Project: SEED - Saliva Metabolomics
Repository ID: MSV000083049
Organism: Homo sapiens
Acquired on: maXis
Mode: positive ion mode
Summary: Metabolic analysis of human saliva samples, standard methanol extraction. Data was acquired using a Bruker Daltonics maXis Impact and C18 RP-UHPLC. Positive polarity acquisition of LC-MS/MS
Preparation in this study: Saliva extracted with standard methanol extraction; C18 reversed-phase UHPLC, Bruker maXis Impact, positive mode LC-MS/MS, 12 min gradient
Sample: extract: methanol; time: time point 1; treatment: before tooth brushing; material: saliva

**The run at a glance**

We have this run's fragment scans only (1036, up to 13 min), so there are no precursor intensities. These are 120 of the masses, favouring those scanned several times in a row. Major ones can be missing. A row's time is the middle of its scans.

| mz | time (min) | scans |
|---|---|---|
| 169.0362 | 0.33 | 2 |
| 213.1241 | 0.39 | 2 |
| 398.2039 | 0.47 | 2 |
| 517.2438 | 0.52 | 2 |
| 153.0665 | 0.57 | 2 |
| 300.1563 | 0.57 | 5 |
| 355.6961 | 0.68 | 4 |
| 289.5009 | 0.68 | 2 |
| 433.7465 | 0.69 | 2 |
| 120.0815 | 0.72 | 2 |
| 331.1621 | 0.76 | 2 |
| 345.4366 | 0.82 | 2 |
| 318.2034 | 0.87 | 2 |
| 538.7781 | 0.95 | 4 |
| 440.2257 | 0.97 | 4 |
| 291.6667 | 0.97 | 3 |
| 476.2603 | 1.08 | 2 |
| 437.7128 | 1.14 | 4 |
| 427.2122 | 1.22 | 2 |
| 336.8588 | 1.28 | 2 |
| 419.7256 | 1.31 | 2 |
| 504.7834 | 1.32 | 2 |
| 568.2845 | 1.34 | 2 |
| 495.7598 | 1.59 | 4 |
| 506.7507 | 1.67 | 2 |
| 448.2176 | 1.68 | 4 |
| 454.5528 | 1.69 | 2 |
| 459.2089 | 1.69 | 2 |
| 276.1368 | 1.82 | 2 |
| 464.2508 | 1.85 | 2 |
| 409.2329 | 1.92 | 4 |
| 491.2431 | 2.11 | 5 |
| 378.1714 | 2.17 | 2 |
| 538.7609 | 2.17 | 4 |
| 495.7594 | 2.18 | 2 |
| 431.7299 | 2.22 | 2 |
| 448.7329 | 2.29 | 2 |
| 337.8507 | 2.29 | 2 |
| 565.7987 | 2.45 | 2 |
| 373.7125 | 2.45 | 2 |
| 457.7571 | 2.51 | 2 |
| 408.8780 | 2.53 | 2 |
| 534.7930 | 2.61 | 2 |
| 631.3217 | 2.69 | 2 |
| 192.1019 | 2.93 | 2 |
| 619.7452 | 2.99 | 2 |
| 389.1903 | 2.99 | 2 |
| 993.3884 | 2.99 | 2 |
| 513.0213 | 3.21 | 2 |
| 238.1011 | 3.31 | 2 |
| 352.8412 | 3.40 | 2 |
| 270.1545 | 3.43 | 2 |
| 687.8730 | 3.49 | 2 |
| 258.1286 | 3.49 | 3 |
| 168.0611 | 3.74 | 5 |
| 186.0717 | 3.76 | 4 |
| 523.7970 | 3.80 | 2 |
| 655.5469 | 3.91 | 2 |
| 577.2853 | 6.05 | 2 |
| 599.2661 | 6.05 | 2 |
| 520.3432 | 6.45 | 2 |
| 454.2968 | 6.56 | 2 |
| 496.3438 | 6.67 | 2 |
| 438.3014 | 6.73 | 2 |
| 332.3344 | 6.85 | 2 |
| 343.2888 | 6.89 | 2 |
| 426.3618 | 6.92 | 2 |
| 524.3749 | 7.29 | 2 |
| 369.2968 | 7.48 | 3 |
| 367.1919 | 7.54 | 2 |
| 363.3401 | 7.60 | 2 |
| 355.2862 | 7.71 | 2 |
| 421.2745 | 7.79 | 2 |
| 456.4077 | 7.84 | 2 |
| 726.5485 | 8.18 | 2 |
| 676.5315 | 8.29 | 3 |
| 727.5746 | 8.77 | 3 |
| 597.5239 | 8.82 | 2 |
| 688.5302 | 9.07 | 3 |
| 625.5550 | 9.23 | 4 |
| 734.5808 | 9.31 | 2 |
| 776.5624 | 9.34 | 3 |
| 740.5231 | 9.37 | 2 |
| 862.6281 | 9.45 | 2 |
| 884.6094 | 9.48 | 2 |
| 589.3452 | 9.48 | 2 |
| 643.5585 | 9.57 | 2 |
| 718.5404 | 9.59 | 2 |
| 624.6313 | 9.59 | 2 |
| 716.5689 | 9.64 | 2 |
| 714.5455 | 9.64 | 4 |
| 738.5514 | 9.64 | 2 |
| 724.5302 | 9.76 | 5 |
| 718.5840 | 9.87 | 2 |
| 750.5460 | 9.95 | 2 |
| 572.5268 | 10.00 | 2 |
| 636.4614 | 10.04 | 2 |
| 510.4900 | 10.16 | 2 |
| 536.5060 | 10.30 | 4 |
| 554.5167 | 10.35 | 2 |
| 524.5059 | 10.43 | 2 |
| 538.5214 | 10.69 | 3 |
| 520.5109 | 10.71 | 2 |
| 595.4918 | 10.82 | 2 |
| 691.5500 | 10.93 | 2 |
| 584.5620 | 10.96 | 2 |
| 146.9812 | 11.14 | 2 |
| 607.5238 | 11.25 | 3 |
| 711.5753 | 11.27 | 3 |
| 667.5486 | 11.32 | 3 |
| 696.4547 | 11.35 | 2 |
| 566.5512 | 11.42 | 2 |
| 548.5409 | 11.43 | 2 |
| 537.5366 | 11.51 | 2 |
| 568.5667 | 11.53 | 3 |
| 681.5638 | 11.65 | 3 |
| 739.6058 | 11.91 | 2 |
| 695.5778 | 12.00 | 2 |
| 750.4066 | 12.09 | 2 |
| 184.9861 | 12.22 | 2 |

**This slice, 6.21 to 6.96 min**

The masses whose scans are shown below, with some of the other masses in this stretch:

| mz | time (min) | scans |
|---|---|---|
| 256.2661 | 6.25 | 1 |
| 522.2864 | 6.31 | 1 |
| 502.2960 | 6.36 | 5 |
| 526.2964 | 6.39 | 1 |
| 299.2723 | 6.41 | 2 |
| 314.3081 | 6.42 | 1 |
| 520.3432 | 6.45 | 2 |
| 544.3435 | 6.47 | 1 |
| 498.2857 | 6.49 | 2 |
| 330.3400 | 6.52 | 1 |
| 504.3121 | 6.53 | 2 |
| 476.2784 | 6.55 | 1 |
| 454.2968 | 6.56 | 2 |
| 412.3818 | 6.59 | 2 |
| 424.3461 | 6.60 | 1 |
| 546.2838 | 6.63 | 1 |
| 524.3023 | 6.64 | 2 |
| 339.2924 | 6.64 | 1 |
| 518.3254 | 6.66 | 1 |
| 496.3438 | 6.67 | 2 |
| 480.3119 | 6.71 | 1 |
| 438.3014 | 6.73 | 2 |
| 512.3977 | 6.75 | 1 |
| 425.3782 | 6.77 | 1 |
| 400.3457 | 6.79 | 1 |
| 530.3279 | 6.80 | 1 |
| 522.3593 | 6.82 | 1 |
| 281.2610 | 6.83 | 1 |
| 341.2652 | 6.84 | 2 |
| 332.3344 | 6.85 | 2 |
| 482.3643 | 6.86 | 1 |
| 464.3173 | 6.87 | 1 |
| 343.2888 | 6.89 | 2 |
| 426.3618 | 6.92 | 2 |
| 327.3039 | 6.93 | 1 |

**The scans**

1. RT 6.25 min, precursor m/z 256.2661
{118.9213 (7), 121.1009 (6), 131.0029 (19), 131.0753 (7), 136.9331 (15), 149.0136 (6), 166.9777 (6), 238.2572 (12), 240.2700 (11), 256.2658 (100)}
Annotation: The ion is C16H34NO+. This scan alone may not settle the call.

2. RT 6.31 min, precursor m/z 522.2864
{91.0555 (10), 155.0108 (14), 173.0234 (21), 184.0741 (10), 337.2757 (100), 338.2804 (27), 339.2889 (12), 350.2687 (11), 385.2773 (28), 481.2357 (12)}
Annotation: Likely the lipid LPS 18:2 (C24H44NO9P, [M+H]+).
Peaks:
- 91.0555: C7H7+
- 155.0108: C3H8O5P+
- 184.0741: C5H15NO4P+
- 337.2757: C21H37O3+

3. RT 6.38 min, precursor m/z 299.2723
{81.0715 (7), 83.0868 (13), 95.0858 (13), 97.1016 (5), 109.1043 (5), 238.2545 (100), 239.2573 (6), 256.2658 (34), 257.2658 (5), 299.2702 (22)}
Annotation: Mass differences fit HNCO to 256.2658. Tentative formulas, best first: C17H35N2O2+ 0.62. Top candidate: [M+H]+ of C17H34N2O2. If C17H35N2O2+: peaks explained: 256.2658 C16H34NO+, 238.2545 C16H32N+, 97.1016 C7H13+, 95.0858 C7H11+, 83.0868 C6H11+, 81.0715 C6H9+.

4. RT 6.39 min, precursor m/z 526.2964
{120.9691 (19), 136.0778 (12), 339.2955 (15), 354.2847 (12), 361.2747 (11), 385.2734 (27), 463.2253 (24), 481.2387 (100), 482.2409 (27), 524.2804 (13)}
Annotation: The ion is C27H45NO7P+. This scan alone may not settle the call.
Peaks:
- 120.9691: C2H2O4P+
- 136.0778: C8H10NO+
- 354.2847: C24H36NO+
- 361.2747: C23H37O3+
- 463.2253: C25H36O6P+
- 481.2387: C25H38O7P+ (C2H7N lost)

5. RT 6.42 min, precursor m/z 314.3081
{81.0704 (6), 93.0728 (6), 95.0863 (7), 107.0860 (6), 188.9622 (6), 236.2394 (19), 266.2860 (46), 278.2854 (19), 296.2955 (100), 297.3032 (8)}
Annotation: Ion C19H40NO2+, likely [M+H]+ of C19H39NO2; structure open.
Peaks:
- 81.0704: C6H9+
- 95.0863: C7H11+
- 107.0860: C8H11+
- 236.2394: C16H30N+
- 266.2860: C18H36N+ (CH4O2 lost)
- 278.2854: C19H36N+ (2 H2O lost)
- 296.2955: C19H38NO+ (H2O lost)

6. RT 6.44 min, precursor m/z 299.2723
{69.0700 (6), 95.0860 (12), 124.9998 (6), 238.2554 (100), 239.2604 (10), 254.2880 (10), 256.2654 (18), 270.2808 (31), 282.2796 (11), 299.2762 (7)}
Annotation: Mass differences fit HNCO to 256.2654. By mass alone: 95.0860 C7H11+, 69.0700 C5H9+.

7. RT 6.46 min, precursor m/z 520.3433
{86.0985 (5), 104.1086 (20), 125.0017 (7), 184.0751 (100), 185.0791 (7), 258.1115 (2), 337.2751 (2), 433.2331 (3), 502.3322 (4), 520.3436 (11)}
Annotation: LPC 18:2, C26H50NO7P, [M+H]+; lysophosphatidylcholine by its class-specific fragments.
Peaks:
- 104.1086: C5H14NO+
- 125.0017: C2H6O4P+
- 184.0751: C5H15NO4P+
- 502.3322: C26H49NO6P+ (H2O lost)
- 520.3436: precursor

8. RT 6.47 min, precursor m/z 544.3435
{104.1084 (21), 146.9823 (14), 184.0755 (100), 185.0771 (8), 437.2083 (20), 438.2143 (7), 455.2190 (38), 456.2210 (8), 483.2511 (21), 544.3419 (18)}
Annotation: A weak lead: LPC 20:4, C28H50NO7P, [M+H]+.
Peaks:
- 104.1084: C5H14NO+
- 544.3419: precursor

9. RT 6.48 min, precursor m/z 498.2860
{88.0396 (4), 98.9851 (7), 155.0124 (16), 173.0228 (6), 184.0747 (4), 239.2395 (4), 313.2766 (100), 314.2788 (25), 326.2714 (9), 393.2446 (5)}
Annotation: The ion is C22H45NO9P+. Class: Glycerophospholipids.
Peaks:
- 88.0396: C3H6NO2+
- 98.9851: H4O4P+
- 155.0124: C3H8O5P+
- 173.0228: C3H10O6P+
- 313.2766: C19H37O3+
- 326.2714: C19H36NO3+
- 393.2446: C19H38O6P+

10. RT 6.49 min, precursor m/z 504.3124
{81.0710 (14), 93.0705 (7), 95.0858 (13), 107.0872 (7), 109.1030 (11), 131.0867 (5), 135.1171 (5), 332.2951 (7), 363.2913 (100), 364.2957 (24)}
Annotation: Level 3: LPE 20:3 | C25H46NO7P | [M+H]+.
Peaks:
- 81.0710: C6H9+
- 93.0705: C7H9+
- 95.0858: C7H11+
- 107.0872: C8H11+
- 109.1030: C8H13+
- 131.0867: C10H11+
- 135.1171: C10H15+
- 363.2913: C23H39O3+

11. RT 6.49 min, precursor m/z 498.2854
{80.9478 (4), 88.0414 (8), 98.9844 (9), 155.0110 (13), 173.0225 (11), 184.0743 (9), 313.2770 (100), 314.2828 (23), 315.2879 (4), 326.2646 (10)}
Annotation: Likely the lipid LPS 16:0 (C22H44NO9P, [M+H]+).
Peaks:
- 98.9844: H4O4P+
- 155.0110: C3H8O5P+
- 173.0225: C3H10O6P+
- 184.0743: C5H15NO4P+
- 313.2770: C19H37O3+

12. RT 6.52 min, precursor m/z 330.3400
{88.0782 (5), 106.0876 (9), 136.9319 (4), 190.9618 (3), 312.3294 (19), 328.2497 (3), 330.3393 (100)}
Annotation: The ion is C20H44NO2+. This scan alone may not settle the call.
Chance of each structure:
- 2-[hexadecyl(2-hydroxyethyl)amino]ethanol, CCCCCCCCCCCCCCCCN(CCO)CCO as [M+H]+: 0.39
- eicosanoate, CCCCCCCCCCCCCCCCCCCC(=O)O as [M+NH4]+: 0.03
- other: 0.58
Peaks:
- 106.0876: C4H12NO2+
- 312.3294: C20H42NO+ (H2O lost)
- 330.3393: precursor

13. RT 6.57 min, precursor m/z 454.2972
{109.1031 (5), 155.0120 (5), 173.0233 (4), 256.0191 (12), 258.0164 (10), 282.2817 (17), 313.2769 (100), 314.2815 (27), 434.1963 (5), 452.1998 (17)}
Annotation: LPE 16:0, C21H44NO7P, [M+H]+; lysophosphatidylethanolamine by its class-specific fragments. The spectrum gives chain length, not branching or attachment site.
Peaks:
- 109.1031: C8H13+
- 155.0120: C3H8O5P+
- 282.2817: C18H36NO+
- 313.2769: C19H37O3+

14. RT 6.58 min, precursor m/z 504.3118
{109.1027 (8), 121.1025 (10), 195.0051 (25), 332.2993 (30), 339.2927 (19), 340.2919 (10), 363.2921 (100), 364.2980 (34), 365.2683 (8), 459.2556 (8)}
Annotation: Lipid: LPE 20:3 (C25H46NO7P, [M+H]+).
Peaks:
- 109.1027: C8H13+
- 121.1025: C9H13+
- 195.0051: C5H8O6P+
- 332.2993: C22H38NO+
- 339.2927: C21H39O3+
- 363.2921: C23H39O3+
- 365.2683: C22H37O4+
- 459.2556: C23H40O7P+ (C2H7N lost)

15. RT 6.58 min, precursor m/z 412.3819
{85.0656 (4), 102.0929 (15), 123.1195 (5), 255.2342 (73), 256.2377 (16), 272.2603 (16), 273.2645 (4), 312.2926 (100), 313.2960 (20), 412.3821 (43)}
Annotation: Ion C25H50NO3+, likely [M+H]+ of C25H49NO3; structure open.
Chance of each structure for C25H49NO3 [M+H]+:
- CCCCCCCCCCCCCC(=O)OCCN1C(C)(C)CC(O)CC1(C)C (in silico): 0.20
- other: 0.80
Peaks:
- 85.0656: C5H9O+
- 102.0929: C5H12NO+
- 255.2342: C16H31O2+
- 272.2603: C16H34NO2+
- 312.2926: C19H38NO2+
- 412.3821: precursor

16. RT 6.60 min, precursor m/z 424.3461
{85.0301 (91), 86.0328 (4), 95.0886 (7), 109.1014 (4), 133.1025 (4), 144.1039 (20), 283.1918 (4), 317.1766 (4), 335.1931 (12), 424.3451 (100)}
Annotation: The ion is C25H46NO4+.
Peaks:
- 85.0301: C4H5O2+
- 109.1014: C8H13+
- 133.1025: C10H13+
- 144.1039: C7H14NO2+
- 283.1918: C16H27O4+
- 424.3451: precursor

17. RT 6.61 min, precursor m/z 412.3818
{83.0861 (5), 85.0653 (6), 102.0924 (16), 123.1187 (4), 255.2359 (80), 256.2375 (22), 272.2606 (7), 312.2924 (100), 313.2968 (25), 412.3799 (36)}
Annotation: Ion C25H50NO3+, likely [M+H]+ of C25H49NO3; structure open.
Chance of each structure for C25H49NO3 [M+H]+:
- CCCCCCCCCCCCCC(=O)OCCN1C(C)(C)CC(O)CC1(C)C (in silico): 0.20
- other: 0.80
Peaks:
- 83.0861: C6H11+
- 85.0653: C5H9O+
- 102.0924: C5H12NO+
- 123.1187: C9H15+
- 255.2359: C16H31O2+
- 272.2606: C16H34NO2+
- 312.2924: C19H38NO2+
- 412.3799: precursor

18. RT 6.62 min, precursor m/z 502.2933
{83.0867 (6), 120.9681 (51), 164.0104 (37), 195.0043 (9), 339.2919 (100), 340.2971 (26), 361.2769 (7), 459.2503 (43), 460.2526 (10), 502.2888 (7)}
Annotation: Ion C23H46NNaO7P+, likely [M+Na]+ of C23H46NO7P; structure open.
Peaks:
- 83.0867: C6H11+
- 120.9681: C2H2O4P+
- 164.0104: C2H8NNaO4P+
- 195.0043: C3H9NaO6P+
- 459.2503: C21H41NaO7P+ (C2H5N lost)
- 502.2888: precursor

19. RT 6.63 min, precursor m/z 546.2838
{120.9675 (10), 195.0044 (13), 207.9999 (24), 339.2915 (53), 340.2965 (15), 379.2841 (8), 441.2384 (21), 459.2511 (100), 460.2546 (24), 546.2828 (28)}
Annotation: Likely the lipid LPS 18:1 (C24H46NO9P, [M+Na]+).
Peaks:
- 195.0044: C3H9NaO6P+
- 207.9999: C3H8NNaO6P+
- 546.2828: precursor

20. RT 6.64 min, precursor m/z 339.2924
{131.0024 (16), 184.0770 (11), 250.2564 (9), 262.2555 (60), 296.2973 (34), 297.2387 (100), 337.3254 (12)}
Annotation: Tentative composition C21H39O3+. This scan alone may not settle the call. Some main peaks are unassigned, so the spectrum may be mixed.

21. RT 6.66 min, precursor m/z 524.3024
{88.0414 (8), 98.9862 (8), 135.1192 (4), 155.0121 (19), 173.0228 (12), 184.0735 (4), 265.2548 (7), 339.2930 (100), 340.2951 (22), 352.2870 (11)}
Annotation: Comes out with scan 19, and the two masses fit one molecule, C24H46NO9P, as [M+Na]+ there and [M+H]+ here. C24H46NO9P, [M+H]+: LPS 18:1 or an isomer (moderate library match).
Peaks:
- 98.9862: H4O4P+
- 155.0121: C3H8O5P+
- 173.0228: C3H10O6P+
- 265.2548: C18H33O+
- 339.2930: C21H39O3+
- 352.2870: C21H38NO3+

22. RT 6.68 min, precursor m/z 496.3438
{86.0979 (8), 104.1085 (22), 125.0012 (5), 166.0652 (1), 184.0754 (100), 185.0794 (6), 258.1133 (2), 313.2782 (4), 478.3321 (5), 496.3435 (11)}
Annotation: Lipid: LPC 16:0 (C24H50NO7P, [M+H]+).
Peaks:
- 86.0979: C5H12N+
- 104.1085: C5H14NO+
- 125.0012: C2H6O4P+
- 184.0754: C5H15NO4P+
- 478.3321: C24H49NO6P+ (H2O lost)
- 496.3435: precursor

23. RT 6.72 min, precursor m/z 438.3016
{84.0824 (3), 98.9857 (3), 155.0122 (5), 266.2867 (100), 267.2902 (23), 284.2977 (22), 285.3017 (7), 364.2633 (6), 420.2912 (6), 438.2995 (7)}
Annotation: C21H44NO6P, seen as [M+H]+: LPE O-16:1.
Peaks:
- 84.0824: C5H10N+
- 98.9857: H4O4P+
- 155.0122: C3H8O5P+
- 266.2867: C18H36N+
- 284.2977: C18H38NO+
- 420.2912: C21H43NO5P+ (H2O lost)
- 438.2995: precursor

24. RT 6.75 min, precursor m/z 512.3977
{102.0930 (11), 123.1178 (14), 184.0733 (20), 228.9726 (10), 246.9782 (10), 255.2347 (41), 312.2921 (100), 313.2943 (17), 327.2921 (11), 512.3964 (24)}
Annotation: Ion C29H54NO6+, likely [M+H]+ of C29H53NO6; structure open. This scan alone may not settle the call.
Chance of each structure for C29H53NO6 [M+H]+:
- CCCCCCCCCCCCCC(=O)OCCN1C(C)(C)CC(OC(=O)CCC(=O)O)CC1(C)C (in silico): 0.11
- other: 0.89
Peaks:
- 102.0930: C5H12NO+
- 123.1178: C9H15+
- 255.2347: C16H31O2+
- 312.2921: C19H38NO2+
- 327.2921: C20H39O3+
- 512.3964: precursor

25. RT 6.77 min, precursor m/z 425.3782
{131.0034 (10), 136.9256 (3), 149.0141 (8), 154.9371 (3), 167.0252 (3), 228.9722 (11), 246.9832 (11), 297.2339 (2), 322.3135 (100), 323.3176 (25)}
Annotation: Tentative formulas, best first: C25H49N2O3+ 0.13.

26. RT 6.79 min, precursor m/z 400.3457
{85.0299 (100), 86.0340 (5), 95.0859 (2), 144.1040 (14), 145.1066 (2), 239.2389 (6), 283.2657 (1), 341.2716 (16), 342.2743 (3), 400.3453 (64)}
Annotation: Lipid: CAR 16:0 (C23H45NO4, [M+H]+).
Peaks:
- 85.0299: C4H5O2+
- 144.1040: C7H14NO2+
- 239.2389: C16H31O+
- 341.2716: C20H37O4+ (C3H9N lost)
- 400.3453: precursor

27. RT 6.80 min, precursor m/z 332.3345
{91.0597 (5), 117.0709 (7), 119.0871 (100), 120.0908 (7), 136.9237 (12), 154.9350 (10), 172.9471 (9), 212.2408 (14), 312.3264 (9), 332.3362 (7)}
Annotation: [M]+ of C23H42N; probably Benzyl-dimethyl-tetradecylammonium, CCCCCCCCCCCCCC[N+](C)(C)Cc1ccccc1 or a near isomer. Class: Benzene and substituted derivatives. This scan alone may not settle the call.
Peaks:
- 117.0709: C9H9+
- 119.0871: C9H11+
- 332.3362: precursor

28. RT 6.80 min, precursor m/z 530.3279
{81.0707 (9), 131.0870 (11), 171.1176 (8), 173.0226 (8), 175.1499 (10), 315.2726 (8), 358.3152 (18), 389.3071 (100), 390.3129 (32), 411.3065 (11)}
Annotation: lysophosphatidylethanolamine; LPE 22:4; C27H48NO7P; [M+H]+.
Peaks:
- 81.0707: C6H9+
- 131.0870: C10H11+
- 171.1176: C13H15+
- 173.0226: C3H10O6P+
- 175.1499: C13H19+
- 315.2726: C22H35O+
- 358.3152: C24H40NO+
- 389.3071: C25H41O3+
- 411.3065: C24H44O3P+

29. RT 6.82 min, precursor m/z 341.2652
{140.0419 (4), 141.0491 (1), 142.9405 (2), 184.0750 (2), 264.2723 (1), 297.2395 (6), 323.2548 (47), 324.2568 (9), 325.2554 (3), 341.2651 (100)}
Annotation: Tentative composition C19H37N2OS+.
Peaks:
- 297.2395: C17H33N2S+ (C2H4O lost)
- 323.2548: C19H35N2S+ (H2O lost)
- 341.2651: precursor

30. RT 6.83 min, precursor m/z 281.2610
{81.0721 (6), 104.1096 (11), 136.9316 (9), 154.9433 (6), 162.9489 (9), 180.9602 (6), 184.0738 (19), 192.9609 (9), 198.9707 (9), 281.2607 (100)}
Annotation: Not annotated.

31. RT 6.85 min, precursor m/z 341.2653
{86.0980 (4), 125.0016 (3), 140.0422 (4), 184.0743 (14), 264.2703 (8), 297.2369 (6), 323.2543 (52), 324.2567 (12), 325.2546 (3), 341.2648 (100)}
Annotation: Tentative composition C19H37N2OS+.
Peaks:
- 86.0980: C5H12N+
- 264.2703: C18H34N+ (CH3NOS lost)
- 297.2369: C17H33N2S+ (C2H4O lost)
- 323.2543: C19H35N2S+ (H2O lost)
- 341.2648: precursor

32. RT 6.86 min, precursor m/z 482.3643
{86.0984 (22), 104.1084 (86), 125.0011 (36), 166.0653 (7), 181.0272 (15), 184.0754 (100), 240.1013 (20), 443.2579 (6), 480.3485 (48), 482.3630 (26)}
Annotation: Tentative: LPC O-16:0 (C24H52NO6P, [M+H]+). The spectrum gives chain length, not branching or attachment site.
Peaks:
- 86.0984: C5H12N+
- 104.1084: C5H14NO+
- 125.0011: C2H6O4P+
- 184.0754: C5H15NO4P+
- 482.3630: precursor

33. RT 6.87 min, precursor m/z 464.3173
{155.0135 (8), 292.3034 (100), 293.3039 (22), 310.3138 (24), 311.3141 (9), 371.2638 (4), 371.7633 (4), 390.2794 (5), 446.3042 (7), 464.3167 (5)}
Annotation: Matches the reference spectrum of LPE O-18:2: C23H46NO6P, ion [M+H]+.
Peaks:
- 292.3034: C20H38N+
- 310.3138: C20H40NO+
- 390.2794: C20H41NO4P+ (C3H6O2 lost)
- 446.3042: C23H45NO5P+ (H2O lost)
- 464.3167: precursor

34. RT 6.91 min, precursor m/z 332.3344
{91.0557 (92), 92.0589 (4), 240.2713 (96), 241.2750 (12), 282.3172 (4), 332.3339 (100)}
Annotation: Benzyl-dimethyl-tetradecylammonium, CCCCCCCCCCCCCC[N+](C)(C)Cc1ccccc1 or a close isomer (C23H42N, [M]+).
Peaks:
- 91.0557: C7H7+
- 240.2713: C16H34N+ (C7H8 lost)
- 332.3339: precursor

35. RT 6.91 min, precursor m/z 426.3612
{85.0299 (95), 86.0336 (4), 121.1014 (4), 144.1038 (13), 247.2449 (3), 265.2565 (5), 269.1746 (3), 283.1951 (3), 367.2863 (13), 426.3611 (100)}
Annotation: CAR 18:1, C25H47NO4, [M+H]+ (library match).
Peaks:
- 85.0299: C4H5O2+
- 144.1038: C7H14NO2+
- 247.2449: C18H31+
- 265.2565: C18H33O+
- 269.1746: C15H25O4+
- 367.2863: C22H39O4+ (C3H9N lost)
- 426.3611: precursor

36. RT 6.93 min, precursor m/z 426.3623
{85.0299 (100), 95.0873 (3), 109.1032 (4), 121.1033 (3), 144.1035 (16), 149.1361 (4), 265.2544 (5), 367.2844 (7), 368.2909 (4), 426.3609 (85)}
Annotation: Level 3: CAR 18:1 | C25H47NO4 | [M+H]+. Double-bond position and branching are not determined.
Peaks:
- 85.0299: C4H5O2+
- 144.1035: C7H14NO2+
- 265.2544: C18H33O+
- 367.2844: C22H39O4+ (C3H9N lost)
- 426.3609: precursor

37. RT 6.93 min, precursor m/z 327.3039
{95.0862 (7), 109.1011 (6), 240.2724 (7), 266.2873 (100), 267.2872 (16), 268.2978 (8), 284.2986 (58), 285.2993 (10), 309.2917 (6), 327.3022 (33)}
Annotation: The ion is C19H39N2O2+.
Peaks:
- 95.0862: C7H11+
- 109.1011: C8H13+
- 240.2724: C16H34N+ (C3H5NO2 lost)
- 266.2873: C18H36N+ (CH3NO2 lost)
- 284.2986: C18H38NO+ (HNCO lost)
- 309.2917: C19H37N2O+ (H2O lost)
- 327.3022: precursor

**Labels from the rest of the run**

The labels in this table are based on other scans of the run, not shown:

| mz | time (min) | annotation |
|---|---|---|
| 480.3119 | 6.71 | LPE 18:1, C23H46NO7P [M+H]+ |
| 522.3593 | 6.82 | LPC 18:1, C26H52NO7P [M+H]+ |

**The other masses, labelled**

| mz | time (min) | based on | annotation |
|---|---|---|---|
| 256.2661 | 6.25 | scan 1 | probably C16H34NO+ |
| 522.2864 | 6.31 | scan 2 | likely LPS 18:2, C24H44NO9P [M+H]+ |
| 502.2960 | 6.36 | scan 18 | probably C23H46NO7P [M+Na]+ |
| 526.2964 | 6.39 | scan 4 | probably C27H45NO7P+ |
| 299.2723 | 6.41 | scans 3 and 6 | unknown |
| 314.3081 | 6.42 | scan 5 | probably C19H39NO2 [M+H]+ |
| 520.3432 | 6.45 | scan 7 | LPC 18:2, C26H50NO7P [M+H]+ |
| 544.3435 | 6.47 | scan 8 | tentatively LPC 20:4, C28H50NO7P [M+H]+ |
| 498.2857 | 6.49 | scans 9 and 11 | likely LPS 16:0, C22H44NO9P [M+H]+ |
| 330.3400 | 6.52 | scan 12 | probably C20H44NO2+ |
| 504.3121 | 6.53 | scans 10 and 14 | LPE 20:3, C25H46NO7P [M+H]+ |
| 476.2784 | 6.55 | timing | probably [M+Na]+ of the molecule that gives 454.2968 (LPE 16:0) |
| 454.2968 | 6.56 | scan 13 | LPE 16:0, C21H44NO7P [M+H]+ |
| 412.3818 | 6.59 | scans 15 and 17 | probably C25H49NO3 [M+H]+ |
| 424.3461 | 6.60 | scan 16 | C25H46NO4+ |
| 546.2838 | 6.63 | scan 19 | likely LPS 18:1, C24H46NO9P [M+Na]+ |
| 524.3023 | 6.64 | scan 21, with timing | probably [M+H]+ of the molecule that gives 546.2838 (likely LPS 18:1) |
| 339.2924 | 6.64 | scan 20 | tentatively C21H39O3+ (the spectrum may be mixed) |
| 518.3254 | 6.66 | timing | probably [M+Na]+ of the molecule that gives 496.3438 (LPC 16:0) |
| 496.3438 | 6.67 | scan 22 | LPC 16:0, C24H50NO7P [M+H]+ |
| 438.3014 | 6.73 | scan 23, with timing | putatively LPE O-16:1, C21H44NO6P [M+H]+, though it may just be [M+K]+ of the molecule that gives 400.3457 (CAR 16:0) |
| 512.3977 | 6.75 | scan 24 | probably C29H53NO6 [M+H]+ |
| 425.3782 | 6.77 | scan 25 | unknown |
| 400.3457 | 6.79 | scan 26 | CAR 16:0, C23H45NO4 [M+H]+ |
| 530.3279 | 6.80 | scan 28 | LPE 22:4, C27H48NO7P [M+H]+ |
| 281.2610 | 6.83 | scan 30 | unknown |
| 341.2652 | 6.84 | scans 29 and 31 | tentatively C19H37N2OS+ |
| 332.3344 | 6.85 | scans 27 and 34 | likely Benzyl-dimethyl-tetradecylammonium or an isomer, C23H42N [M]+, usually a lab contaminant |
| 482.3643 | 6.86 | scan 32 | tentatively LPC O-16:0 or an isomer, C24H52NO6P [M+H]+ |
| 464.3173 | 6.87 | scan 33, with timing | putatively LPE O-18:2, C23H46NO6P [M+H]+, though it may just be [M+K]+ of the molecule that gives 426.3618 (putatively CAR 18:1) |
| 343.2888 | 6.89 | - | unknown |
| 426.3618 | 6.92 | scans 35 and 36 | putatively CAR 18:1, C25H47NO4 [M+H]+ |
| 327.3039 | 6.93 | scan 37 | C19H39N2O2+ |

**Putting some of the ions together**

- At 6.56 min, 2 masses probably come from one molecule, LPE 16:0 (C21H44NO7P): 454.2968 [M+H]+ and 476.2784 [M+Na]+.
- At 6.63 min, 2 masses probably come from one molecule, likely LPS 18:1 (C24H46NO9P): 546.2838 [M+Na]+ and 524.3023 [M+H]+.
- At 6.67 min, 2 masses probably come from one molecule, LPC 16:0 (C24H50NO7P): 496.3438 [M+H]+ and 518.3254 [M+Na]+.